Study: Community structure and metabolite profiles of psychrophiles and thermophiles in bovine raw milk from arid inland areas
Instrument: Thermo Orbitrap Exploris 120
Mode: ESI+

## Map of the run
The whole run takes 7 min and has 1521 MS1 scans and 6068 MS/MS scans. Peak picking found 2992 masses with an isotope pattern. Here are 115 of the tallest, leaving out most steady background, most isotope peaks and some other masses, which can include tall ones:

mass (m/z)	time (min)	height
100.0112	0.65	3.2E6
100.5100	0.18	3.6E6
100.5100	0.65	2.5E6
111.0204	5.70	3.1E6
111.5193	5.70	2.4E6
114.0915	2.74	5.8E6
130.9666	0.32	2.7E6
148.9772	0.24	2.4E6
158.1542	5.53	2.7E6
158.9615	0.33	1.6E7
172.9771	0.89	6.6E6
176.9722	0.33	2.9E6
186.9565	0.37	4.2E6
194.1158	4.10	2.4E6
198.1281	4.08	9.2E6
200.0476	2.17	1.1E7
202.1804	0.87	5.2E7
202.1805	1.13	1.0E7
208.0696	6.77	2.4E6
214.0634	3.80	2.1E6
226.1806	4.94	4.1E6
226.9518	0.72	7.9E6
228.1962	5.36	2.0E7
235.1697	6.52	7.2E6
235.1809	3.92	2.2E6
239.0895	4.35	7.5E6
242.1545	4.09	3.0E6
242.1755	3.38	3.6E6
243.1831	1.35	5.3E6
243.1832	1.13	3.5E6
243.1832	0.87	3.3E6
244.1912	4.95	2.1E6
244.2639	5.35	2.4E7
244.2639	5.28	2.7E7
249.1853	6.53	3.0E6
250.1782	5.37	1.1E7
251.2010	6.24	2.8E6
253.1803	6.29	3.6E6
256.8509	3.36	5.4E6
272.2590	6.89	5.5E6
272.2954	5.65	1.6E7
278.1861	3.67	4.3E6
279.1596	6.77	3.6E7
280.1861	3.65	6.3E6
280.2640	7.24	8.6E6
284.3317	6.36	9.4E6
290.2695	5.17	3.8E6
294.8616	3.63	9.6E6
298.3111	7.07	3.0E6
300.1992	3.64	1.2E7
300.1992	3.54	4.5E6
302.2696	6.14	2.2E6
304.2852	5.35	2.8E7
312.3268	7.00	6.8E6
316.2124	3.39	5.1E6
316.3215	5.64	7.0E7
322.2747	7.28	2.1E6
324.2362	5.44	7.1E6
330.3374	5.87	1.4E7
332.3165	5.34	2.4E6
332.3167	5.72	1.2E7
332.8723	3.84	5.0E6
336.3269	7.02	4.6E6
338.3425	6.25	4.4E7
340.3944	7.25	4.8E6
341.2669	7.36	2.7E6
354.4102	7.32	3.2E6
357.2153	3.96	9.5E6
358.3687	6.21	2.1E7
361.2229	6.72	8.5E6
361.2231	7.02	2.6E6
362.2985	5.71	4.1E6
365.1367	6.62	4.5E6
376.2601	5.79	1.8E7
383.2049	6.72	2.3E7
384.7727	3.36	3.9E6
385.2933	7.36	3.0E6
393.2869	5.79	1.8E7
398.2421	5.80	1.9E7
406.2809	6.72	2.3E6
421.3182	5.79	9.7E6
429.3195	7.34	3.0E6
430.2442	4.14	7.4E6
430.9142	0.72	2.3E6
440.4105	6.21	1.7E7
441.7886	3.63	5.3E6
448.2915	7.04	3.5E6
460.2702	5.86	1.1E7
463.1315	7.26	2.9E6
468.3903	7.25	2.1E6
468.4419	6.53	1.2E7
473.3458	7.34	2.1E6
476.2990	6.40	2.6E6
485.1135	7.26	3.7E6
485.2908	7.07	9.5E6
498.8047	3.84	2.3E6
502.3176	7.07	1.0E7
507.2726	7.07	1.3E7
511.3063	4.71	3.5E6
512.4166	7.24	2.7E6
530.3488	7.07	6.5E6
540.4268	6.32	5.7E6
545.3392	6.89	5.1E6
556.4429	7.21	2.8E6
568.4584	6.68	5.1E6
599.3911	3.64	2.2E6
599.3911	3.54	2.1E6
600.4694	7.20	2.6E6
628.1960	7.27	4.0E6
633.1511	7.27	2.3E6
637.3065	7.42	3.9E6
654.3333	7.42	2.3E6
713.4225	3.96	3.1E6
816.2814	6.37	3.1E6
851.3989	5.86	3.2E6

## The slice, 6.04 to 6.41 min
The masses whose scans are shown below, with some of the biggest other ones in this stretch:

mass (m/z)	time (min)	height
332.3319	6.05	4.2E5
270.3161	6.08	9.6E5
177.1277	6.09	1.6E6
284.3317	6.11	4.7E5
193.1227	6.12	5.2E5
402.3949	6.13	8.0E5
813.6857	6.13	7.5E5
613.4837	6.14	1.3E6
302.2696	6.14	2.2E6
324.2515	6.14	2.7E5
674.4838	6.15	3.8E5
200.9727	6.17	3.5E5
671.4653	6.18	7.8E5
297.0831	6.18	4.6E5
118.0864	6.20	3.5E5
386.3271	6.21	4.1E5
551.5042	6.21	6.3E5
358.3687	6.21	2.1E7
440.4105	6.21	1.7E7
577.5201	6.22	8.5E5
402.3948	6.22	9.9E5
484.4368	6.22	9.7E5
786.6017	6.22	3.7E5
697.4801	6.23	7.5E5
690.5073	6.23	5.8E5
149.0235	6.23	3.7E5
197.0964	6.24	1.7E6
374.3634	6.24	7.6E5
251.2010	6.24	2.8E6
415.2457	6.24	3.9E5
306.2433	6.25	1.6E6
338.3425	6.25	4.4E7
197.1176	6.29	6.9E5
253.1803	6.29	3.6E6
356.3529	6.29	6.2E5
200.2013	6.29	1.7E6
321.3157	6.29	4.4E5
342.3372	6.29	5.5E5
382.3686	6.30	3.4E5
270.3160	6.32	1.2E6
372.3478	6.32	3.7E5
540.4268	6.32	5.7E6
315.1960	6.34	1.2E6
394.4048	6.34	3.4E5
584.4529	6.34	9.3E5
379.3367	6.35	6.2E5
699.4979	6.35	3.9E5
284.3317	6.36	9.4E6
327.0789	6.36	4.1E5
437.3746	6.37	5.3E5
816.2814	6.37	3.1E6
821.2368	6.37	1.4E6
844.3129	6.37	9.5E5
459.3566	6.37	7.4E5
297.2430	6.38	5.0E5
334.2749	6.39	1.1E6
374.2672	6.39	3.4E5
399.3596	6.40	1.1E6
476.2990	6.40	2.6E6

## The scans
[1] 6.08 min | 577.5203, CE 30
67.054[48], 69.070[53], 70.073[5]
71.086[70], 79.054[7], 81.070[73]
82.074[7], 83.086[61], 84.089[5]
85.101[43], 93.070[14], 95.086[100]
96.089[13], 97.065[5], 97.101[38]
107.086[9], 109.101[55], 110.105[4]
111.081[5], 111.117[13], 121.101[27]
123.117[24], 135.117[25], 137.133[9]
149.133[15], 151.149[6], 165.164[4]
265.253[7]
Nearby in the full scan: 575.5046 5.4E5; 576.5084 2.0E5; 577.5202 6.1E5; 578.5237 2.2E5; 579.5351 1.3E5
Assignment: Ion formula C37H69O4+; adduct and structure open. Confidence 1.00. Likely class: Glycerolipids.

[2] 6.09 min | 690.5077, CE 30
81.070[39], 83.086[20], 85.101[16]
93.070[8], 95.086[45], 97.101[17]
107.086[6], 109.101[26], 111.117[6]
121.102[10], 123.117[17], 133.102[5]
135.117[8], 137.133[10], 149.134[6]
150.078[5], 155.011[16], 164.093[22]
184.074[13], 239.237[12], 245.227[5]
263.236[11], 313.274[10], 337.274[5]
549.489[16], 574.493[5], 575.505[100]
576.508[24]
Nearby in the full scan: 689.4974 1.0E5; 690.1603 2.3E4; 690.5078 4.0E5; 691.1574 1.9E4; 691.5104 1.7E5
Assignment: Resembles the [M+H]+ spectrum of PE 34:2 (m/z 716.5225); the precursor differs by -C2H2. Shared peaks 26, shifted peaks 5. Ion C37H73NO8P+, neutral C37H72NO8P. The link is tentative.

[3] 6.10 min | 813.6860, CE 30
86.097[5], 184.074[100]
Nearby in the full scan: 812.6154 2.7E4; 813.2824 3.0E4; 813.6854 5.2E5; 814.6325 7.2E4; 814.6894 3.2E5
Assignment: Assigned product ions: 184.074 C5H15NO4P+, 86.097 C5H12N+. Level 3: SM 42:2;O2 | C47H93N2O6P | [M+H]+.

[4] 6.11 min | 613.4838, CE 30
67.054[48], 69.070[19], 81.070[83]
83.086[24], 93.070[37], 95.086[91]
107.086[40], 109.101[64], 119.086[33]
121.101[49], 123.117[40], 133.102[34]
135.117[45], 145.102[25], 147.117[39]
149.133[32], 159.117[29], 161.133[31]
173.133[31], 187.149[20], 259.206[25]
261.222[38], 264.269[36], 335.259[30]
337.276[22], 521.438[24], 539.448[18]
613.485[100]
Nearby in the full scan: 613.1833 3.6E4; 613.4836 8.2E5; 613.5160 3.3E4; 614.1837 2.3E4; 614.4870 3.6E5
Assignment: Assigned ions: 109.101 C8H13+, 95.086 C7H11+, 81.070 C6H9+. C39H65O5+; most likely C39H64O5 as [M+H]+. No structure assigned. Confidence 0.94. Likely class: Glycerolipids.

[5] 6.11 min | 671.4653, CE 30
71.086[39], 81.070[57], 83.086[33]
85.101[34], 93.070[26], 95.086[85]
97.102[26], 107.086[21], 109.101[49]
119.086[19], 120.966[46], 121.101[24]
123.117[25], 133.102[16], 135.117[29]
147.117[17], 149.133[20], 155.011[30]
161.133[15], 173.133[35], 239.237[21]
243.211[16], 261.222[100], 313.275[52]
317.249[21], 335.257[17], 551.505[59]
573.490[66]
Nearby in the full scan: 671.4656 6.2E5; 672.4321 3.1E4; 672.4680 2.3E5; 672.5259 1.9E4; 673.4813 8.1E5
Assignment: C37H68O8P+; most likely C37H67O8P as [M+H]+. No structure assigned. Confidence 0.99. Likely class: Glycerophospholipids.

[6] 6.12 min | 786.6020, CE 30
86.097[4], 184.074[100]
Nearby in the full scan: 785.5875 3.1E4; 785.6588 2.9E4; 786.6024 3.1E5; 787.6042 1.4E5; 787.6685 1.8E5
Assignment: [M+H]+ of PC 36:2, C44H84NO8P (rule-based lipid annotation).

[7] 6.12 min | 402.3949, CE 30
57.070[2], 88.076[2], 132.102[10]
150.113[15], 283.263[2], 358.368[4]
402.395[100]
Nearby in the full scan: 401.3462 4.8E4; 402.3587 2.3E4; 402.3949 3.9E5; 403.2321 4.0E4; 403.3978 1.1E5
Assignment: Assigned product ions: 358.368 C22H48NO2+, 150.113 C6H16NO3+, 132.102 C6H14NO2+. C24H52NO3+; most likely C24H52NO3 as [M]+. No structure assigned. Confidence 0.90. Likely class: Organonitrogen compounds.
Possible structures for C24H52NO3 [M]+ (probability): tris(2-hydroxyethyl)-octadecylazanium, CCCCCCCCCCCCCCCCCC[N+](CCO)(CCO)CCO: 0.48; none of these: 0.52

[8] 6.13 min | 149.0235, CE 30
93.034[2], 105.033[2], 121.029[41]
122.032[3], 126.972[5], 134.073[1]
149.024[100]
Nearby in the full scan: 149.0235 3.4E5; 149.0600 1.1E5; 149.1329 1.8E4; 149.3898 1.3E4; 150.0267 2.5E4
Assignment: Fragment formulas: 121.029 C7H5O2+, 93.034 C6H5O+. Ion formula C8H5O3+; adduct and structure open. May be an in-source fragment. Confidence 0.99.

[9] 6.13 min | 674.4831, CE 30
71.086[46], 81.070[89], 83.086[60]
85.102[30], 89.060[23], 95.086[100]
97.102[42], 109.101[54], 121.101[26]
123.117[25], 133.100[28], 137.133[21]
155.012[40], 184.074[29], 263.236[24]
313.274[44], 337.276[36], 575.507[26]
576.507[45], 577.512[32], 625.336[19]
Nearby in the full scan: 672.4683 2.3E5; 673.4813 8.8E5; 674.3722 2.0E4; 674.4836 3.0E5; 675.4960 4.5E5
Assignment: Likely the lipid PA 34:2 (C37H69O8P, [M+H]+). What was isolated is the M+1 isotope of that ion. Confidence 0.84.

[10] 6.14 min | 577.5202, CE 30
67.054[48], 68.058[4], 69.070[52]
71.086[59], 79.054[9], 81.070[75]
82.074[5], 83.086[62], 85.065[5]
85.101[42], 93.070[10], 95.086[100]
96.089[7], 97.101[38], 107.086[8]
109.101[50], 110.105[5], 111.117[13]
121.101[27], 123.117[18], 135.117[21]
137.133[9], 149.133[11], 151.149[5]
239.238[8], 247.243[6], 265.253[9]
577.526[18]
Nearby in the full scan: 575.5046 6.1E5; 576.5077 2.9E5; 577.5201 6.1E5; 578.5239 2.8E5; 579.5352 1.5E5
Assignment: Fragment formulas: 95.086 C7H11+, 83.086 C6H11+, 81.070 C6H9+. Ion formula C37H69O4+; adduct and structure open. Confidence 1.00.

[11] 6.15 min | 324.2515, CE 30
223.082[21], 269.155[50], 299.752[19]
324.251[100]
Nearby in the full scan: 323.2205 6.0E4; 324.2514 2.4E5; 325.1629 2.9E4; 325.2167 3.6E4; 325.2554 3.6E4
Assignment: Ion formula C17H35NNaO3+; adduct and structure open. Another ion of the same compound would help confirm this.

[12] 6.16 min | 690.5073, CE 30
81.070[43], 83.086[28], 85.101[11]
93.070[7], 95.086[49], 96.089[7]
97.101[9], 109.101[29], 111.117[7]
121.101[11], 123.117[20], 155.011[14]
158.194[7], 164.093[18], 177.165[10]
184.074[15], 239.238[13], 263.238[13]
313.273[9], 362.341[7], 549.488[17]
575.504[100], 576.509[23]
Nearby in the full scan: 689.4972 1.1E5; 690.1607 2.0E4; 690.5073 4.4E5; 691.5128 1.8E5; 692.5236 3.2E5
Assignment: Assigned ions: 549.488 C35H65O4+, 123.117 C9H15+, 109.101 C8H13+, 95.086 C7H11+, 83.086 C6H11+, 81.070 C6H9+. Ion formula C37H73NO8P+; adduct and structure open. Confidence 0.94. Likely class: Glycerophospholipids.

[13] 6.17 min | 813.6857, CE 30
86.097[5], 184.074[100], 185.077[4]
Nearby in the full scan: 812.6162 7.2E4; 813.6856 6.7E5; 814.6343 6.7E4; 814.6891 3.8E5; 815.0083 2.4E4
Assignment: Peaks explained: 184.074 C5H15NO4P+, 86.097 C5H12N+. Lipid: SM 42:2;O2 (C47H93N2O6P, [M+H]+).

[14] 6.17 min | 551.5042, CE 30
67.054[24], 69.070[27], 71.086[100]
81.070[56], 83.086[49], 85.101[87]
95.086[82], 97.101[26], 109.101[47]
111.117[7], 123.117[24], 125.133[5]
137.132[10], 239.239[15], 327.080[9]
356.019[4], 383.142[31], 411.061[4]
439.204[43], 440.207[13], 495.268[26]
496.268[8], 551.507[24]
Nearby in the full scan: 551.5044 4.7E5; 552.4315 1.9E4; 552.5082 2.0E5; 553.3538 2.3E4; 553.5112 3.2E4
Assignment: Peaks explained: 95.086 C7H11+, 85.101 C6H13+, 71.086 C5H11+. Ion formula C35H67O4+; adduct and structure open. Confidence 1.00. Likely class: Glycerolipids.

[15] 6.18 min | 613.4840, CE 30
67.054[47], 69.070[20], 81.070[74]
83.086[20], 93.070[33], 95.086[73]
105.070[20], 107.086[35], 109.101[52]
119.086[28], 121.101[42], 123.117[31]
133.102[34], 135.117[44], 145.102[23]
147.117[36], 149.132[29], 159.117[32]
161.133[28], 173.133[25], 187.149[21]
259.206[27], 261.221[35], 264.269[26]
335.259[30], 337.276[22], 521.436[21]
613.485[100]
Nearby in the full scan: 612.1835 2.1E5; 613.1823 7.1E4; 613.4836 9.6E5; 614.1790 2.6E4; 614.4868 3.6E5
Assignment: Assigned product ions: 109.101 C8H13+, 95.086 C7H11+, 81.070 C6H9+, 67.054 C5H7+. C39H65O5+; most likely C39H64O5 as [M+H]+. No structure assigned. Confidence 0.94.

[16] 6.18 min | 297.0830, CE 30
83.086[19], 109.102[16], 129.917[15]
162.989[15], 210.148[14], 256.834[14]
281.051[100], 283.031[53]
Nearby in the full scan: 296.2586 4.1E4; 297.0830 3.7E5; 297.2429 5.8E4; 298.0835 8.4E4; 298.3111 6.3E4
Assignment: Likely siloxane background ion. This scan alone may not settle the call. Confidence 0.93.

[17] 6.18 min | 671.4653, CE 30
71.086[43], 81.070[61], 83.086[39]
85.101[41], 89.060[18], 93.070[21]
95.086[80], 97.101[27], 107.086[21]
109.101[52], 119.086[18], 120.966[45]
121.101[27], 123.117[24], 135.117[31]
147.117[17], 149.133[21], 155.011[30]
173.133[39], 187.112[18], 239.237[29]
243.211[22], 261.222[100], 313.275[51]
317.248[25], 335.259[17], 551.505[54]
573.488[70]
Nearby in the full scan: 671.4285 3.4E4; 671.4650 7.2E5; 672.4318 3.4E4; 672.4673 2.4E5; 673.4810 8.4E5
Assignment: Fragment formulas: 261.222 C18H29O+, 95.086 C7H11+. C37H68O8P+; most likely C37H67O8P as [M+H]+. No structure assigned. Confidence 0.99. Likely class: Glycerophospholipids.

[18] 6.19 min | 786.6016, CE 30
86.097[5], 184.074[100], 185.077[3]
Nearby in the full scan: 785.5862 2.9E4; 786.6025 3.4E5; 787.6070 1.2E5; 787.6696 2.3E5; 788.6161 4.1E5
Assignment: Lipid: PC 36:2 (C44H84NO8P, [M+H]+).

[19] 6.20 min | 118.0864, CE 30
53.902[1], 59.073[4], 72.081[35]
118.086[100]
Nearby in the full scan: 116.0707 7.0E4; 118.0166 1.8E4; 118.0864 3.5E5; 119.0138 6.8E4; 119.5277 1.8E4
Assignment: Ion formula C5H12NO2+; adduct and structure open. Confidence 0.99. Likely class: Carboxylic acids and derivatives.

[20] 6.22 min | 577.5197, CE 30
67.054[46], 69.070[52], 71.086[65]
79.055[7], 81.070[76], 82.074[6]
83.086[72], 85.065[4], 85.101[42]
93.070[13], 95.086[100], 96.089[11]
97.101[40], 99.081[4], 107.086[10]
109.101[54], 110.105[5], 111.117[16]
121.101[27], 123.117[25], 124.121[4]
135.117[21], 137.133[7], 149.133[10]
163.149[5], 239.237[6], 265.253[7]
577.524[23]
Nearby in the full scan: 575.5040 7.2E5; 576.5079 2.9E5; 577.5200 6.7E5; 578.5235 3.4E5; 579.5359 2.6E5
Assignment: Fragments: 109.101 C8H13+, 95.086 C7H11+, 83.086 C6H11+, 81.070 C6H9+, 71.086 C5H11+, 69.070 C5H9+. Ion formula C37H69O4+; adduct and structure open. Confidence 1.00. Likely class: Glycerolipids.

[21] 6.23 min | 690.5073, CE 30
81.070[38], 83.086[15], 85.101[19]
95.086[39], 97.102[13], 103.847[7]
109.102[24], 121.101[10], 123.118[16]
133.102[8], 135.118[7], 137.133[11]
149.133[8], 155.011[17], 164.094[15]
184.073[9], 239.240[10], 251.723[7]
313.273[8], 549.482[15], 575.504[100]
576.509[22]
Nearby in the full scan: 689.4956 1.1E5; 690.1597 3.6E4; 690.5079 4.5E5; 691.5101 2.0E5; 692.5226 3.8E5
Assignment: Fragment formulas: 155.011 C3H8O5P+, 123.118 C9H15+, 109.102 C8H13+, 95.086 C7H11+, 85.101 C6H13+, 81.070 C6H9+. Ion formula C37H73NO8P+; adduct and structure open. Confidence 0.94. Likely class: Glycerophospholipids.

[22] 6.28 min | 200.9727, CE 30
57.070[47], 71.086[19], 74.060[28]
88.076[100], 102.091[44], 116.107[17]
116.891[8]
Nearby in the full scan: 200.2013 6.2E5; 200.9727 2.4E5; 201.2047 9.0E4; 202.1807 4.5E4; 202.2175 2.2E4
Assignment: Unknown. The spectrum may be mixed.

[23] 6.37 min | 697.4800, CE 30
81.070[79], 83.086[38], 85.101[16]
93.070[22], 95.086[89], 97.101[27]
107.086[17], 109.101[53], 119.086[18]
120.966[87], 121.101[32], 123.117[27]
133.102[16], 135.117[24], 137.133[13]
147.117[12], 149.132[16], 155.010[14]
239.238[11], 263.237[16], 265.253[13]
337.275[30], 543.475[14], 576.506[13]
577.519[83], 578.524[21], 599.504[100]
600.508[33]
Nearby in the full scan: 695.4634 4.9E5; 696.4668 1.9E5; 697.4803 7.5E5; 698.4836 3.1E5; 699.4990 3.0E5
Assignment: Tentatively the lipid PA 36:4 (C39H69O8P, [M+H]+). This scan alone may not settle the call. Confidence 0.53.

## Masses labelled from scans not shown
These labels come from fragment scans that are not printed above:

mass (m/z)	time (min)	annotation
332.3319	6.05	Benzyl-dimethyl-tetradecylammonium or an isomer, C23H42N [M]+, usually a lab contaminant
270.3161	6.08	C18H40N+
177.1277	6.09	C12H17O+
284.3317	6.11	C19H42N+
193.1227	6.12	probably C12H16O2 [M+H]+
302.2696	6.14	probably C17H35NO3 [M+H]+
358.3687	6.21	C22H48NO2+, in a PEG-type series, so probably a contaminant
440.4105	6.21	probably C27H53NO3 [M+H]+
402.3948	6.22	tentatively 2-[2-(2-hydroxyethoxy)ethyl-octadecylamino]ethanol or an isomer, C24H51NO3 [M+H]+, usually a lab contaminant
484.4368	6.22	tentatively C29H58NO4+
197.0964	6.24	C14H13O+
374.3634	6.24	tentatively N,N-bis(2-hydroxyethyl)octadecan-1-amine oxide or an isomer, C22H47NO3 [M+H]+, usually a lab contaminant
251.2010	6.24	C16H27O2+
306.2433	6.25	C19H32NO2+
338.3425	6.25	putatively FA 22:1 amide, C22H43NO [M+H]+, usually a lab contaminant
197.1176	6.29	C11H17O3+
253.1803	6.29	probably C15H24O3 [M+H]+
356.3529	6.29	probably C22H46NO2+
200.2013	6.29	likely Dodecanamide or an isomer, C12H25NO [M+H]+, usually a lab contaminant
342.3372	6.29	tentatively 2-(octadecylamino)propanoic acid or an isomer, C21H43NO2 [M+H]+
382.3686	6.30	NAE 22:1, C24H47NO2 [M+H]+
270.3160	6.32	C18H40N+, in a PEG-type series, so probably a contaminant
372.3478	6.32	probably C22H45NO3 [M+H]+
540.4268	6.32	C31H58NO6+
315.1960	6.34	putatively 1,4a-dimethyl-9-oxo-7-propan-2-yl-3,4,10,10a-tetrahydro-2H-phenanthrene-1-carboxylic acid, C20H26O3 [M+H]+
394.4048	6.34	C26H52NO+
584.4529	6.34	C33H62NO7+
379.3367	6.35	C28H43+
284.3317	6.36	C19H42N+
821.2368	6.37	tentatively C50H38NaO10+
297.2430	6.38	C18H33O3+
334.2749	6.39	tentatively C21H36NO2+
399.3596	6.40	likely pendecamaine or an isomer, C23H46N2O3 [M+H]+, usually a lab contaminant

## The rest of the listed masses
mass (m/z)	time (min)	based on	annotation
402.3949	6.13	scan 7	probably C24H52NO3 [M]+, in a PEG-type series, so probably a contaminant
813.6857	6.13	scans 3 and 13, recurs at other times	SM 42:2;O2, C47H93N2O6P [M+H]+ (perhaps background, or a peak's tail)
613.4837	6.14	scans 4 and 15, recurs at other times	probably C39H64O5 [M+H]+ (perhaps background, or a peak's tail)
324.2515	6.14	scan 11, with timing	probably [M+Na]+ of the molecule that gives 302.2696 (C17H35NO3)
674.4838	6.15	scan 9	perhaps an isotope peak of C37H70O8P+
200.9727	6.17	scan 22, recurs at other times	no label (perhaps background, or a peak's tail)
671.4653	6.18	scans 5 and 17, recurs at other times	probably C37H67O8P [M+H]+ (perhaps background, or a peak's tail)
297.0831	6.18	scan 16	probably a siloxane background ion
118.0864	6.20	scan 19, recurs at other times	C5H12NO2+ (perhaps background, or a peak's tail)
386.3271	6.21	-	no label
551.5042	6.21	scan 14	C35H67O4+
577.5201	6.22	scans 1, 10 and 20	C37H69O4+
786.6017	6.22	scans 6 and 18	PC 36:2, C44H84NO8P [M+H]+
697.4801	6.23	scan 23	tentatively PA 36:4, C39H69O8P [M+H]+
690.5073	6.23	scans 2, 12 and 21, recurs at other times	probably C37H72NO8P [M+H]+ (perhaps background, or a peak's tail)
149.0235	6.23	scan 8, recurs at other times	C8H5O3+ (perhaps background, or a peak's tail)
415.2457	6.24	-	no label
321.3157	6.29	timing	probably [M+H-NH3]+ of the molecule that gives 338.3425 (putatively FA 22:1 amide), usually a lab contaminant
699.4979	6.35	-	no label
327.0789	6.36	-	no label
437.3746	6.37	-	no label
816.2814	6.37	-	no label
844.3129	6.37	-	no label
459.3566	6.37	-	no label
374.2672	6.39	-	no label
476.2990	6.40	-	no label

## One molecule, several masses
- At 6.14 min, 2 masses probably come from one molecule, C17H35NO3: 302.2696 [M+H]+ and 324.2515 [M+Na]+.
- At 6.25 min, 2 masses probably come from one molecule, putatively FA 22:1 amide (C22H43NO), usually a lab contaminant: 338.3425 [M+H]+ and 321.3157 [M+H-NH3]+.